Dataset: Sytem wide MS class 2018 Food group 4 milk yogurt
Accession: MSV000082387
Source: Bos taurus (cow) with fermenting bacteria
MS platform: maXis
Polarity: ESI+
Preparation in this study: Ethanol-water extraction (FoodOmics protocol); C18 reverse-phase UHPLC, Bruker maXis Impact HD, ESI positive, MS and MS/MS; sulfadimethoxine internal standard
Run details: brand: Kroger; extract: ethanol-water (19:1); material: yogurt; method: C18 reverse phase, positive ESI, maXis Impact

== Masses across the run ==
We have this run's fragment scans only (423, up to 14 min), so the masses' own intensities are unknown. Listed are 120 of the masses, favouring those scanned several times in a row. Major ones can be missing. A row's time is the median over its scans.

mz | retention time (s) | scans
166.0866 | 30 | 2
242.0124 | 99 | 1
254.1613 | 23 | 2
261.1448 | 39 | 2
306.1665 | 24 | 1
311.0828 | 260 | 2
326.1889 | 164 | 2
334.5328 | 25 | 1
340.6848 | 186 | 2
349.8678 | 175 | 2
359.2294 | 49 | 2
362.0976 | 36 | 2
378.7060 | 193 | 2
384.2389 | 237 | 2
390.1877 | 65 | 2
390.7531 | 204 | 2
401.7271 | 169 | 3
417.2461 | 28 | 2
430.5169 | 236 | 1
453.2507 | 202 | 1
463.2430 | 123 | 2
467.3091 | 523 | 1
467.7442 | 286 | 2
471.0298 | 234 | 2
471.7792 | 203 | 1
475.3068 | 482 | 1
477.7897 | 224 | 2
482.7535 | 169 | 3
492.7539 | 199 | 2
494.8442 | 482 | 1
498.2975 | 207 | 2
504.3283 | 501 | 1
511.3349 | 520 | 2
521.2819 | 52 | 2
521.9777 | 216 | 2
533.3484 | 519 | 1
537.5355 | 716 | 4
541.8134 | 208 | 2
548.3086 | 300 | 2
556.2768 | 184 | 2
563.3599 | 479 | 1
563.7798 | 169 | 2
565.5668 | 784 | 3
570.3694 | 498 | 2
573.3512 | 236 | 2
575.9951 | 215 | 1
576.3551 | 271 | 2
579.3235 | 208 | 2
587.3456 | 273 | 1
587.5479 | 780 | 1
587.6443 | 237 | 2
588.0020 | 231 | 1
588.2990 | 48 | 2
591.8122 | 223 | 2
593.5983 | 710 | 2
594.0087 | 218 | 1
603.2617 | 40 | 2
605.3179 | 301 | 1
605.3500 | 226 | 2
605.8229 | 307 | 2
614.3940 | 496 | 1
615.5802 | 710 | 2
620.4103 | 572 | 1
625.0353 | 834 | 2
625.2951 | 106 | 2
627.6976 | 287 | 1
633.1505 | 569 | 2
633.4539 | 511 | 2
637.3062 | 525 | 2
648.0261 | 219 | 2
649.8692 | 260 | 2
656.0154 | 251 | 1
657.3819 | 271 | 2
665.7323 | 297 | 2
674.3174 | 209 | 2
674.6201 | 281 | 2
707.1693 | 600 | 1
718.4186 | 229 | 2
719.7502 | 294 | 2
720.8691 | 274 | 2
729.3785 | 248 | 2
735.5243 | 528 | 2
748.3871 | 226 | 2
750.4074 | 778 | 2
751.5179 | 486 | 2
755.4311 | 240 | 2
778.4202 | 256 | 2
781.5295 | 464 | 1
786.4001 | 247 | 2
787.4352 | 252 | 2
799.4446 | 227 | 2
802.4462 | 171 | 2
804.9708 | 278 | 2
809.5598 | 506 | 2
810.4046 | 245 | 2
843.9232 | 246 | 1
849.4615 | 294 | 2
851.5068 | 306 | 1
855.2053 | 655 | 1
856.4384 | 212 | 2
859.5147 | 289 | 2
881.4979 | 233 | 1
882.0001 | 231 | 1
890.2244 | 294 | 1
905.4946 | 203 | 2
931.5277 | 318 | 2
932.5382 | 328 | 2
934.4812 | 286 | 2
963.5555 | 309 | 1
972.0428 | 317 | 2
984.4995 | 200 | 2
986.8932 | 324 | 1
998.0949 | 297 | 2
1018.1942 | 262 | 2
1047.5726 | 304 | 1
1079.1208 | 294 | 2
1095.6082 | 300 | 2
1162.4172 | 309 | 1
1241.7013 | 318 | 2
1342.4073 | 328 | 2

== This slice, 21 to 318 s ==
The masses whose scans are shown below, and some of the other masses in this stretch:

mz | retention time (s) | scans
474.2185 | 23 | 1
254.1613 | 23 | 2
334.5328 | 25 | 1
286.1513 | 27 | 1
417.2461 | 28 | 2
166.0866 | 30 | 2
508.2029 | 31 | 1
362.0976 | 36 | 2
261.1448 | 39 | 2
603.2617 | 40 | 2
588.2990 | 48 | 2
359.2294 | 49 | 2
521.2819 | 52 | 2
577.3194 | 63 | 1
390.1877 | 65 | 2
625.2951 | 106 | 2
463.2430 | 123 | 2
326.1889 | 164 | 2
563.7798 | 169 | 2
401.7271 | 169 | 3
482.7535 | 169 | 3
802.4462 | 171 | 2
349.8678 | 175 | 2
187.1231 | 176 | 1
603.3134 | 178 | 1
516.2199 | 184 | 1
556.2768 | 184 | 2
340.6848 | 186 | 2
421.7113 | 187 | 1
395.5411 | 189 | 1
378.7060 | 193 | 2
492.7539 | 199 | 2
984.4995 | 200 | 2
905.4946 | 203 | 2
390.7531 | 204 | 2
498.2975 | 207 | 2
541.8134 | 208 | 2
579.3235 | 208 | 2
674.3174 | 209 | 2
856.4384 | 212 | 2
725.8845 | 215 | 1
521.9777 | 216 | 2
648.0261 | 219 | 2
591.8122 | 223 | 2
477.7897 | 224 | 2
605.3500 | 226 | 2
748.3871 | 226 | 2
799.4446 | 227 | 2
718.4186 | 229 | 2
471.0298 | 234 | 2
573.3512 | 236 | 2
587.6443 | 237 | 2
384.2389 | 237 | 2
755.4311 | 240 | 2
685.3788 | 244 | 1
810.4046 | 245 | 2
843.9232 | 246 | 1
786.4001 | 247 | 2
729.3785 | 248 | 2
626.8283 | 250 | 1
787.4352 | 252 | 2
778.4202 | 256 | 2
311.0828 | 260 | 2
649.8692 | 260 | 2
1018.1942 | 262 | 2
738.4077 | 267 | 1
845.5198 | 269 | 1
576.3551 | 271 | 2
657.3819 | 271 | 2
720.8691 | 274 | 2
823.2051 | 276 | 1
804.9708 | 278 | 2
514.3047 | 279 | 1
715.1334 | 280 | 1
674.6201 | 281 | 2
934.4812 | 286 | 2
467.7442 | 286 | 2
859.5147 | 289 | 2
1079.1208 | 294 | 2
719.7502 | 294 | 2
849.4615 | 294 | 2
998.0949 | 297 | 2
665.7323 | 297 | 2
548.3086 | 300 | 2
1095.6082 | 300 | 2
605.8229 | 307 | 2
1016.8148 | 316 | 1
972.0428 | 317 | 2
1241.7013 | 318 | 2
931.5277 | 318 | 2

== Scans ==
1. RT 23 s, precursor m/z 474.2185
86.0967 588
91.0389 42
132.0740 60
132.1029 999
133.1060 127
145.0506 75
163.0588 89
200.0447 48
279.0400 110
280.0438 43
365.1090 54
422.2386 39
By mass alone: 132.1029 C6H14NO2+, 86.0967 C5H12N+. Possible markers: 86.0967 (leucine or isoleucine immonium). No confident formula. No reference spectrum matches.

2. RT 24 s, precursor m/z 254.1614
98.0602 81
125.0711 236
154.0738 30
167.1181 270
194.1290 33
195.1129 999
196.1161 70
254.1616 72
Tentatively Verpacamide A, NC(N)=NCCCC1NC(=O)C2CCCN2C1=O or a related isomer (C11H19N5O2, [M+H]+). Estimated probability 0.68. Class: Carboxylic acids and derivatives.
Peak assignments: 98.0602 C5H8NO+ (loss of C6H12N4O); 125.0711 C6H9N2O+ (loss of C5H11N3O); 167.1181 C9H15N2O+ (loss of C2H5N3O); 195.1129 C10H15N2O2+ (loss of CH5N3); 254.1616 C11H20N5O2+ (precursor)

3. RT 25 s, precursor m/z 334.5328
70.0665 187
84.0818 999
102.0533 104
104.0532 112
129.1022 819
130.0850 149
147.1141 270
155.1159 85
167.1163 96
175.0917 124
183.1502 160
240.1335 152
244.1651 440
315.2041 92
By mass alone: 84.0818 C5H10N+. Possible markers: 84.0818 (lysine or pipecolate immonium). No confident formula. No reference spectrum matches.

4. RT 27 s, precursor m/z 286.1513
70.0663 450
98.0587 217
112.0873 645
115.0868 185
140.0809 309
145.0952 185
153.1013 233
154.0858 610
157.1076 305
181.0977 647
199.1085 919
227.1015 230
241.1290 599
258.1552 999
The ion is C11H20N5O4+. Estimated probability 0.97. Class: Carboxylic acids and derivatives.
Ranked candidates for C11H19N5O4 [M+H]+: cyclo(L-arginyl-glutamyl), N=C(N)NCCCC1NC(=O)C(CCC(=O)O)NC1=O: 0.26; other: 0.74
Peak assignments: 70.0663 C4H8N+; 112.0873 C5H10N3+ (loss of C6H10N2O4); 115.0868 C5H11N2O+ (loss of C6H9N3O3); 153.1013 C6H11N5+•; 154.0858 C8H12NO2+ (loss of C3H8N4O2); 181.0977 C9H13N2O2+ (loss of C2H7N3O2); 199.1085 C9H15N2O3+ (loss of C2H5N3O); 227.1015 C8H13N5O3+•; 241.1290 C10H17N4O3+ (loss of CH3NO)

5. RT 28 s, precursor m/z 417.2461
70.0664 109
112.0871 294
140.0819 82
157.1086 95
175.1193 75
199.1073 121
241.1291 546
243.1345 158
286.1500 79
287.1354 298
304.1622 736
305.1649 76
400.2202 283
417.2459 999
Tentatively Arg-Glu-Ile, CCC(C)C(NC(=O)C(CCC(=O)O)NC(=O)C(N)CCCN=C(N)N)C(=O)O or a related isomer (C17H32N6O6, [M+H]+). Estimated probability 0.51.
Ranked candidates for C17H32N6O6 [M+H]+: Arg-Glu-Ile, CCC(C)C(NC(=O)C(CCC(=O)O)NC(=O)C(N)CCCN=C(N)N)C(=O)O: 0.16; Arg-Glu-Leu, CC(C)CC(NC(=O)C(CCC(=O)O)NC(=O)C(N)CCCN=C(N)N)C(=O)O: 0.10; other: 0.74
Peak assignments: 112.0871 C5H10N3+; 140.0819 C6H10N3O+; 157.1086 C6H13N4O+; 175.1193 C6H15N4O2+; 199.1073 C9H15N2O3+; 241.1291 C10H17N4O3+ (loss of C7H16N2O3); 287.1354 C11H19N4O5+ (loss of C6H14N2O); 304.1622 C11H22N5O5+ (loss of C6H11NO); 400.2202 C17H30N5O6+ (loss of NH3); 417.2459 C17H33N6O6+ (precursor)

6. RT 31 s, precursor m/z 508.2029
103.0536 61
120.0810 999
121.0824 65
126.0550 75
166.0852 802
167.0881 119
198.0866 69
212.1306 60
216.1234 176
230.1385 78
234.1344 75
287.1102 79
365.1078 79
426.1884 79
Ion formula probably C21H34NO13+. This ion alone may not settle the call. Estimated probability 0.50.
Peak assignments: 103.0536 C8H7+; 120.0810 C8H10N+; 126.0550 C6H8NO2+; 216.1234 C10H18NO4+; 230.1385 C11H20NO4+; 234.1344 C10H20NO5+; 365.1078 C14H21O11+ (loss of C7H13NO2)

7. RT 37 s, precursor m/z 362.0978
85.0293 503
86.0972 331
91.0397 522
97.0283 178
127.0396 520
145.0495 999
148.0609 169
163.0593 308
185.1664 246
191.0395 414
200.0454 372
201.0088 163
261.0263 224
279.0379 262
Mass differences fit C6H10O5 to 200.0454. By mass alone: 127.0396 C6H7O3+, 91.0397 C3H7O3+, 86.0972 C5H12N+, 85.0293 C4H5O2+. Possible markers: 86.0972 (leucine or isoleucine immonium). Candidate ion formulas, none certain: C16H16N3O7+ 0.14. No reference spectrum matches.

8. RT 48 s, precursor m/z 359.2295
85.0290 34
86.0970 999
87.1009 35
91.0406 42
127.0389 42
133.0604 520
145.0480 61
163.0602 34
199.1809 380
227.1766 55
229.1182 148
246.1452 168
Tentatively Ile-Leu-Asn, CCC(C)C(N)C(=O)NC(CC(C)C)C(=O)NC(CC(N)=O)C(=O)O or a related isomer (C16H30N4O5, [M+H]+). Estimated probability 0.51. Class: Polypeptides.
Ranked candidates for C16H30N4O5 [M+H]+: Ile-Leu-Asn, CCC(C)C(N)C(=O)NC(CC(C)C)C(=O)NC(CC(N)=O)C(=O)O: 0.11; Leu-Leu-Asn, CC(C)CC(N)C(=O)NC(CC(C)C)C(=O)NC(CC(N)=O)C(=O)O: 0.06; Leu-Ile-Asn, CCC(C)C(NC(=O)C(N)CC(C)C)C(=O)NC(CC(N)=O)C(=O)O: 0.05; Ile-Ile-Asn, CCC(C)C(N)C(=O)NC(C(=O)NC(CC(N)=O)C(=O)O)C(C)CC: 0.05; other: 0.73
Peak assignments: 86.0970 C5H12N+; 127.0389 C6H7O3+; 133.0604 C4H9N2O3+; 199.1809 C11H23N2O+ (loss of C5H8N2O4); 227.1766 C12H23N2O2+ (loss of C4H8N2O3); 229.1182 C10H17N2O4+ (loss of C6H14N2O); 246.1452 C10H20N3O4+ (loss of C6H11NO)

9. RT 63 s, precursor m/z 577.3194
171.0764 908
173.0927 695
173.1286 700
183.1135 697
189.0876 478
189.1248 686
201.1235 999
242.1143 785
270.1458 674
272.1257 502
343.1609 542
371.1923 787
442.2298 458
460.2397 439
Likely CC(NC(=O)C(NC(=O)C(CO)NC(=O)C(NC(=O)C(N)C(C)C)C(C)O)C(C)O)C(=O)NC(C(=O)O)C(C)C or a close isomer (C24H44N6O10, [M+H]+). Estimated probability 0.71. Class: Carboxylic acids and derivatives.
Peak assignments: 171.0764 C7H11N2O3+; 173.0927 C7H13N2O3+; 173.1286 C8H17N2O2+; 183.1135 C9H15N2O2+; 189.0876 C7H13N2O4+; 189.1248 C8H17N2O3+; 201.1235 C9H17N2O3+; 242.1143 C10H16N3O4+; 270.1458 C12H20N3O4+; 272.1257 C11H18N3O5+; 442.2298 C19H32N5O7+ (loss of C5H13NO3); 460.2397 C19H34N5O8+ (loss of C5H11NO2)

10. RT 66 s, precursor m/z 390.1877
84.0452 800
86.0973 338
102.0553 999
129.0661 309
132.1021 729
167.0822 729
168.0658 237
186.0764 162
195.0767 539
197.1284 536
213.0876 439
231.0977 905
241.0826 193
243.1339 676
Tentatively Glu-Glu-Ile, CCC(C)C(NC(=O)C(CCC(=O)O)NC(=O)C(N)CCC(=O)O)C(=O)O or a related isomer (C16H27N3O8, [M+H]+). Estimated probability 0.52.
Peak assignments: 84.0452 C4H6NO+; 86.0973 C5H12N+; 102.0553 C4H8NO2+; 129.0661 C5H9N2O2+; 132.1021 C6H14NO2+; 167.0822 C8H11N2O2+; 168.0658 C8H10NO3+; 186.0764 C8H12NO4+; 195.0767 C9H11N2O3+ (loss of C7H17NO5); 197.1284 C10H17N2O2+ (loss of C6H11NO6); 213.0876 C9H13N2O4+ (loss of C7H15NO4); 231.0977 C9H15N2O5+ (loss of C7H13NO3); 241.0826 C10H13N2O5+ (loss of C6H15NO3); 243.1339 C11H19N2O4+ (loss of C5H9NO4)

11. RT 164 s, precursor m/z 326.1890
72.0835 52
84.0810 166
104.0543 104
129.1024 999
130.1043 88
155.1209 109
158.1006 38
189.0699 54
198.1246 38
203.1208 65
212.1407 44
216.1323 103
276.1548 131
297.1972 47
By mass alone: 84.0810 C5H10N+. Possible markers: 84.0810 (lysine or pipecolate immonium). Candidate ion formulas, none certain: C16H28N3O2S+ 0.12. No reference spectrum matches.

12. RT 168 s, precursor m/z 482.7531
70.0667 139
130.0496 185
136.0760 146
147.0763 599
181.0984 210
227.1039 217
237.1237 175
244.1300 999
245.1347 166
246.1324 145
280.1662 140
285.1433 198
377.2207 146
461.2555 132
By mass alone: 147.0763 C5H11N2O3+, 130.0496 C5H8NO3+. No confident formula. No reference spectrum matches.

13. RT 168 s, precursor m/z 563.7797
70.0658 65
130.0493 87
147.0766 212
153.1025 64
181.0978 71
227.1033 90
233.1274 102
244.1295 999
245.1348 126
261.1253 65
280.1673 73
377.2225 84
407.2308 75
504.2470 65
By mass alone: 147.0766 C5H11N2O3+, 70.0658 C4H8N+. No confident formula. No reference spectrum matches.

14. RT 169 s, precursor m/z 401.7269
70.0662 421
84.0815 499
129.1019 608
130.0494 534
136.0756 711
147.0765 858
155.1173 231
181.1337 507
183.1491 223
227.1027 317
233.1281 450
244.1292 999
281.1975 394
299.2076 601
By mass alone: 147.0765 C5H11N2O3+, 130.0494 C5H8NO3+, 84.0815 C5H10N+, 70.0662 C4H8N+. Possible markers: 84.0815 (lysine or pipecolate immonium), 70.0662 (proline immonium). No confident formula. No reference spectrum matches.

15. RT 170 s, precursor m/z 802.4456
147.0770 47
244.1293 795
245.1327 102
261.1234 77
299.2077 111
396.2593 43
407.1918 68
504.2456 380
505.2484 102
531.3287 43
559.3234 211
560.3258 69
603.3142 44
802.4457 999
Tentatively CC(NC(=O)C(N)CCCCN)C(=O)NC(C(=O)N1CCCC1C(=O)NC(Cc1ccc(O)cc1)C(=O)N1CCCC1C(=O)NC(CCC(N)=O)C(=O)O)C(C)C or a related isomer (C38H59N9O10, [M+H]+). Estimated probability 0.52. Class: Carboxylic acids and derivatives.
Peak assignments: 147.0770 C5H11N2O3+; 244.1293 C10H18N3O4+; 261.1234 C14H17N2O3+; 299.2077 C14H27N4O3+; 504.2456 C24H34N5O7+; 802.4457 C38H60N9O10+ (precursor)

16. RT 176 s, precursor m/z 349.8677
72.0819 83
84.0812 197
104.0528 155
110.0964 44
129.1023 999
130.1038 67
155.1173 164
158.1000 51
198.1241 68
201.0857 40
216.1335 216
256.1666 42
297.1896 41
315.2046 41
By mass alone: 84.0812 C5H10N+, 72.0819 C4H10N+. Possible markers: 84.0812 (lysine or pipecolate immonium). No confident formula. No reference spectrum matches.

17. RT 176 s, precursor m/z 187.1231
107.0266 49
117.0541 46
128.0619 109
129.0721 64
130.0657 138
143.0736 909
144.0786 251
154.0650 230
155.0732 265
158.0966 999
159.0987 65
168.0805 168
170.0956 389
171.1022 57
Tentatively Tetrahydroharman, CC1NCCc2c1[nH]c1ccccc21 (C12H14N2, [M+H]+). Estimated probability 0.63.
Ranked candidates for C12H14N2 [M+H]+: Tetrahydroharman, CC1NCCc2c1[nH]c1ccccc21: 0.63; 1-methyl-2,3,4,5-tetrahydro-1H-pyrido[4,3-b]indole, CC1NCCc2[nH]c3ccccc3c21: 0.06; other: 0.31
Peak assignments: 128.0619 C10H8+•; 130.0657 C9H8N+ (loss of C3H7N); 143.0736 C10H9N+•; 155.0732 C11H9N+•; 158.0966 C11H12N+ (loss of CH3N)

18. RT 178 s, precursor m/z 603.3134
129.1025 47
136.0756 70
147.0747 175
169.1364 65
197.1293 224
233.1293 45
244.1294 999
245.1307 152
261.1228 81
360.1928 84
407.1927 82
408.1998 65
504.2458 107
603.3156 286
Likely CC(C)C(N)C(=O)N1CCCC1C(=O)NC(Cc1ccc(O)cc1)C(=O)N1CCCC1C(=O)NC(CCC(N)=O)C(=O)O or a close isomer (C29H42N6O8, [M+H]+). Estimated probability 0.77. Class: Polypeptides.
Peak assignments: 129.1025 C6H13N2O+; 136.0756 C8H10NO+; 197.1293 C10H17N2O2+; 233.1293 C13H17N2O2+; 244.1294 C10H18N3O4+; 360.1928 C19H26N3O4+; 407.1927 C19H27N4O6+ (loss of C10H16N2O2); 504.2458 C24H34N5O7+ (loss of C5H9NO); 603.3156 C29H43N6O8+ (precursor)

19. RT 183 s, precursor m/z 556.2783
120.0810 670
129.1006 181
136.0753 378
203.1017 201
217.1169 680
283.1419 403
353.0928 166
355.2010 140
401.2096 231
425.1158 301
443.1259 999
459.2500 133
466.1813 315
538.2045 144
Ion formula probably C28H38N5O7+. Estimated probability 0.66.
Ranked candidates for C28H37N5O7 [M+H]+: Leu-enkephalin, CC(C)CC(NC(=O)C(Cc1ccccc1)NC(=O)CNC(=O)CNC(=O)C(N)Cc1ccc(O)cc1)C(=O)O: 0.07; CC(NC(=O)C(Cc1ccccc1)NC(=O)CNC(=O)C(NC(=O)C(N)Cc1ccc(O)cc1)C(C)C)C(=O)O: 0.04; other: 0.89
Peak assignments: 120.0810 C8H10N+; 136.0753 C8H10NO+; 283.1419 C12H19N4O4+; 401.2096 C22H29N2O5+ (loss of C6H9N3O2); 459.2500 C25H35N2O6+ (loss of C3H3N3O)

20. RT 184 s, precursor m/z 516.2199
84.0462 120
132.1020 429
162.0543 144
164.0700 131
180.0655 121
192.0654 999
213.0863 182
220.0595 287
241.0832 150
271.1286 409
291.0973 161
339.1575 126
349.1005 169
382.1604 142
No confident formula. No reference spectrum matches.

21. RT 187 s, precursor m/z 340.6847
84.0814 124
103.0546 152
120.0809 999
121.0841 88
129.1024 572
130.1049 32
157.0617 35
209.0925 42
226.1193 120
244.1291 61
By mass alone: 120.0809 C8H10N+, 103.0546 C8H7+, 84.0814 C5H10N+. Possible markers: 120.0809 (phenylalanine immonium). No confident formula. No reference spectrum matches.

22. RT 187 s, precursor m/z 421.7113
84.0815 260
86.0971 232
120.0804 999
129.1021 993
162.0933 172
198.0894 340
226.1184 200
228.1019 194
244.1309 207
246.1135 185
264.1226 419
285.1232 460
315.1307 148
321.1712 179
By mass alone: 120.0804 C8H10N+, 86.0971 C5H12N+, 84.0815 C5H10N+. Possible markers: 120.0804 (phenylalanine immonium), 86.0971 (leucine or isoleucine immonium), 84.0815 (lysine or pipecolate immonium). No confident formula. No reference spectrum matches.

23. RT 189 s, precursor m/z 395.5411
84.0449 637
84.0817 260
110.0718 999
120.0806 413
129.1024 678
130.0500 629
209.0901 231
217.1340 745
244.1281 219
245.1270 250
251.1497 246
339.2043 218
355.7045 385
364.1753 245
By mass alone: 130.0500 C5H8NO3+, 120.0806 C8H10N+, 84.0817 C5H10N+, 84.0449 C4H6NO+. Possible markers: 120.0806 (phenylalanine immonium), 84.0817 (lysine or pipecolate immonium), 84.0449 (glutamate or glutamine fragment). No confident formula. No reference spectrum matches.

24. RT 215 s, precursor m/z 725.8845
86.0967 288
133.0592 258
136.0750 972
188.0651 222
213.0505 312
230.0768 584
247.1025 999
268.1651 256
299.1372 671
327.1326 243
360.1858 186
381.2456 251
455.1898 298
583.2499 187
By mass alone: 86.0967 C5H12N+. Possible markers: 86.0967 (leucine or isoleucine immonium). No confident formula. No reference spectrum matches.

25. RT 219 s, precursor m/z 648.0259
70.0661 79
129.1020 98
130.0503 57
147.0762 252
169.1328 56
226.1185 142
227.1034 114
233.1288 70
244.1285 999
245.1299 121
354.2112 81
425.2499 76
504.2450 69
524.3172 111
By mass alone: 147.0762 C5H11N2O3+, 130.0503 C5H8NO3+, 70.0661 C4H8N+. No confident formula. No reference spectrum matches.

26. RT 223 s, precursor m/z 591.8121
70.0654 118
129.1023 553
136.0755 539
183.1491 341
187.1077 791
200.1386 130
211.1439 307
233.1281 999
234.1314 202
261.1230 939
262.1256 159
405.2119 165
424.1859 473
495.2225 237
By mass alone: 70.0654 C4H8N+. No confident formula. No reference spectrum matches.

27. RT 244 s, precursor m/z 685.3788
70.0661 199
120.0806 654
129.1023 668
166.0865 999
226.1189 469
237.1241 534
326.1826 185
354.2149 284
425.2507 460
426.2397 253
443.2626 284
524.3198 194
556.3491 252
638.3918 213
By mass alone: 120.0806 C8H10N+, 70.0661 C4H8N+. Possible markers: 120.0806 (phenylalanine immonium), 70.0661 (proline immonium). No confident formula. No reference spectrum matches.

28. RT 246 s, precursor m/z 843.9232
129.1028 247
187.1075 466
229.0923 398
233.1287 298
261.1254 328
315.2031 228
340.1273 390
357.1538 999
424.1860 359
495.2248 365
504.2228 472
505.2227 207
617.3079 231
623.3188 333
By mass alone: 129.1028 C6H13N2O+. No confident formula. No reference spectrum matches.

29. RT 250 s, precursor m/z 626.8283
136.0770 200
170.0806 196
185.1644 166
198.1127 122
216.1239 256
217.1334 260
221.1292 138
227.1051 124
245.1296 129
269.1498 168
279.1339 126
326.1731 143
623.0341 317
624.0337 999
No confident formula. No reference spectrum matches.

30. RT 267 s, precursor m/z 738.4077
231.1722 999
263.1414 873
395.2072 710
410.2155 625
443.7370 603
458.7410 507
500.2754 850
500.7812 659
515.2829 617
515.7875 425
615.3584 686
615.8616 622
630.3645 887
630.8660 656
No confident formula. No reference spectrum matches.

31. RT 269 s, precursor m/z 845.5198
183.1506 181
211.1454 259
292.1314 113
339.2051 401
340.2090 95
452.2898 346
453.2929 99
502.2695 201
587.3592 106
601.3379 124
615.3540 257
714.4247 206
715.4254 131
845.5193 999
No confident formula. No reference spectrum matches.

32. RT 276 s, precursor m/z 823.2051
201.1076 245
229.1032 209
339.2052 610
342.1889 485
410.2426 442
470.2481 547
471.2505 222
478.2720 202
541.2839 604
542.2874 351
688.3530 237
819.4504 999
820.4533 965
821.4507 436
No confident formula. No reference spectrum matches.

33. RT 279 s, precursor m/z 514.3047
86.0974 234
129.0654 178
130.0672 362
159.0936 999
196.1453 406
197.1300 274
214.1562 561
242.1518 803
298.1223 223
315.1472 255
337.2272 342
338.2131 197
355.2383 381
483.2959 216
By mass alone: 129.0654 C5H9N2O2+, 86.0974 C5H12N+. Possible markers: 86.0974 (leucine or isoleucine immonium). No confident formula. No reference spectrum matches.

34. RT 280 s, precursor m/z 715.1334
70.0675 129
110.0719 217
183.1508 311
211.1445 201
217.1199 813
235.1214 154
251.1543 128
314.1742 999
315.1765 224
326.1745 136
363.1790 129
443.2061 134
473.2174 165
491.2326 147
No confident formula. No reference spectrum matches.

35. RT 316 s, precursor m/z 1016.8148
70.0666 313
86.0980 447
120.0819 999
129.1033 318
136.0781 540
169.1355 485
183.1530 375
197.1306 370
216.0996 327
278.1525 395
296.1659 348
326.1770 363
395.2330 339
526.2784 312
By mass alone: 129.1033 C6H13N2O+, 120.0819 C8H10N+. Possible markers: 120.0819 (phenylalanine immonium). No confident formula. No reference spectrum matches.

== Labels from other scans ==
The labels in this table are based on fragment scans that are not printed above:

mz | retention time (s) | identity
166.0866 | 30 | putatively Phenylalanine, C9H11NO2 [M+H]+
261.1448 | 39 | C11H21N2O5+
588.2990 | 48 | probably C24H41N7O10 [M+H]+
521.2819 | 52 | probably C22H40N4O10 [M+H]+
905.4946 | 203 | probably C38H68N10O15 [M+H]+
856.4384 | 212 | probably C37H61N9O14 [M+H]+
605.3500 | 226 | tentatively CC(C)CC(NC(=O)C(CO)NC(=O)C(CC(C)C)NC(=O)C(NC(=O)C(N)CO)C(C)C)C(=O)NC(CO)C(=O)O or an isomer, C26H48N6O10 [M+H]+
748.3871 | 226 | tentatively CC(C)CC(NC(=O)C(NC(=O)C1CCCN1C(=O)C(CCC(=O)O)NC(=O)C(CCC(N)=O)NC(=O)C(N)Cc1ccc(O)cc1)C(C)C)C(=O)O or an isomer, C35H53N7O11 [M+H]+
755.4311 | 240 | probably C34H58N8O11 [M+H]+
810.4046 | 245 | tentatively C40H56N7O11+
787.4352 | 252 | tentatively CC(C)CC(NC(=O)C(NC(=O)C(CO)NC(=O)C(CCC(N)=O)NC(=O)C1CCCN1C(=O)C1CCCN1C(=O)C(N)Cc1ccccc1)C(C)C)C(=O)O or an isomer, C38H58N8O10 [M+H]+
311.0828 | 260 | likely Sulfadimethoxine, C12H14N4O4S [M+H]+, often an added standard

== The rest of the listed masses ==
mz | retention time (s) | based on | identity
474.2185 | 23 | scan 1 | unlabelled
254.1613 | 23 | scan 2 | tentatively Verpacamide A or an isomer, C11H19N5O2 [M+H]+
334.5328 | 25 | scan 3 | unlabelled
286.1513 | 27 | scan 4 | C11H20N5O4+
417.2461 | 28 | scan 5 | tentatively Arg-Glu-Ile or an isomer, C17H32N6O6 [M+H]+
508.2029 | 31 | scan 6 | tentatively C21H34NO13+
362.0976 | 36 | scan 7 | unlabelled
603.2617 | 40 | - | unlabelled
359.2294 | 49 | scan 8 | tentatively Ile-Leu-Asn or an isomer, C16H30N4O5 [M+H]+
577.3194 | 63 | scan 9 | likely CC(NC(=O)C(NC(=O)C(CO)NC(=O)C(NC(=O)C(N)C(C)C)C(C)O)C(C)O)C(=O)NC(C(=O)O)C(C)C or an isomer, C24H44N6O10 [M+H]+
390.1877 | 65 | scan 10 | tentatively Glu-Glu-Ile or an isomer, C16H27N3O8 [M+H]+
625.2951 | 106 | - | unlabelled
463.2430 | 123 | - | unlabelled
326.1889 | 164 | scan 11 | unlabelled
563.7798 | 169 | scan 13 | unlabelled
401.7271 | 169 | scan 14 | unlabelled
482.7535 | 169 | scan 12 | unlabelled
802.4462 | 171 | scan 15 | tentatively CC(NC(=O)C(N)CCCCN)C(=O)NC(C(=O)N1CCCC1C(=O)NC(Cc1ccc(O)cc1)C(=O)N1CCCC1C(=O)NC(CCC(N)=O)C(=O)O)C(C)C or an isomer, C38H59N9O10 [M+H]+
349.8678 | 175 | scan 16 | unlabelled
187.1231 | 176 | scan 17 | tentatively Tetrahydroharman, C12H14N2 [M+H]+
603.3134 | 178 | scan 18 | likely CC(C)C(N)C(=O)N1CCCC1C(=O)NC(Cc1ccc(O)cc1)C(=O)N1CCCC1C(=O)NC(CCC(N)=O)C(=O)O or an isomer, C29H42N6O8 [M+H]+
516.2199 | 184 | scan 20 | unlabelled
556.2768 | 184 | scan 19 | tentatively C28H38N5O7+
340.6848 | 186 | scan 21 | unlabelled
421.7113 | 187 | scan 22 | unlabelled
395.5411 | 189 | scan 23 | unlabelled
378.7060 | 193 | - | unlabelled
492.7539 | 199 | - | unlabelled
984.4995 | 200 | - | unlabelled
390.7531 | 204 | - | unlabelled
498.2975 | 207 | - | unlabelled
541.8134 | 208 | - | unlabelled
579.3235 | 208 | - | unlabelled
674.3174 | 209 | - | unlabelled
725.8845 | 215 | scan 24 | unlabelled
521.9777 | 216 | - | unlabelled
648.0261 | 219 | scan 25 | unlabelled
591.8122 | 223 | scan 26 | unlabelled
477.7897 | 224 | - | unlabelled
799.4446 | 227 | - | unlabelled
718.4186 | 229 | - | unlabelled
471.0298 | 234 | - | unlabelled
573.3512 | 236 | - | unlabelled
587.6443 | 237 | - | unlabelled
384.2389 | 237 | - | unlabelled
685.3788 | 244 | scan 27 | unlabelled
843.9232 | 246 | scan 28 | unlabelled
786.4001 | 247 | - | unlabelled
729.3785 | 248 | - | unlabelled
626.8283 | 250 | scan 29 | unlabelled
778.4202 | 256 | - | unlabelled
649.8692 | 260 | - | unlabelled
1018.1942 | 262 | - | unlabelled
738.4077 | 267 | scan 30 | unlabelled
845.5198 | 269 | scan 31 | unlabelled
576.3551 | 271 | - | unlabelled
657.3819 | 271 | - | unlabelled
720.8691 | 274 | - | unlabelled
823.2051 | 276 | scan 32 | unlabelled
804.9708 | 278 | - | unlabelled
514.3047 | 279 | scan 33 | unlabelled
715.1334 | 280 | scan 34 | unlabelled
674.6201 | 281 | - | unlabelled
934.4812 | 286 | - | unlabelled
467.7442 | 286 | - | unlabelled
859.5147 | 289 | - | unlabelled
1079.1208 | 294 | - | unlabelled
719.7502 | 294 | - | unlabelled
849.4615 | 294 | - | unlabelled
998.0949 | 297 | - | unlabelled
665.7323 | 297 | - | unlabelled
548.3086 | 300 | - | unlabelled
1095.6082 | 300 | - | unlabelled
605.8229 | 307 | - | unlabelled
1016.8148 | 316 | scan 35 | unlabelled
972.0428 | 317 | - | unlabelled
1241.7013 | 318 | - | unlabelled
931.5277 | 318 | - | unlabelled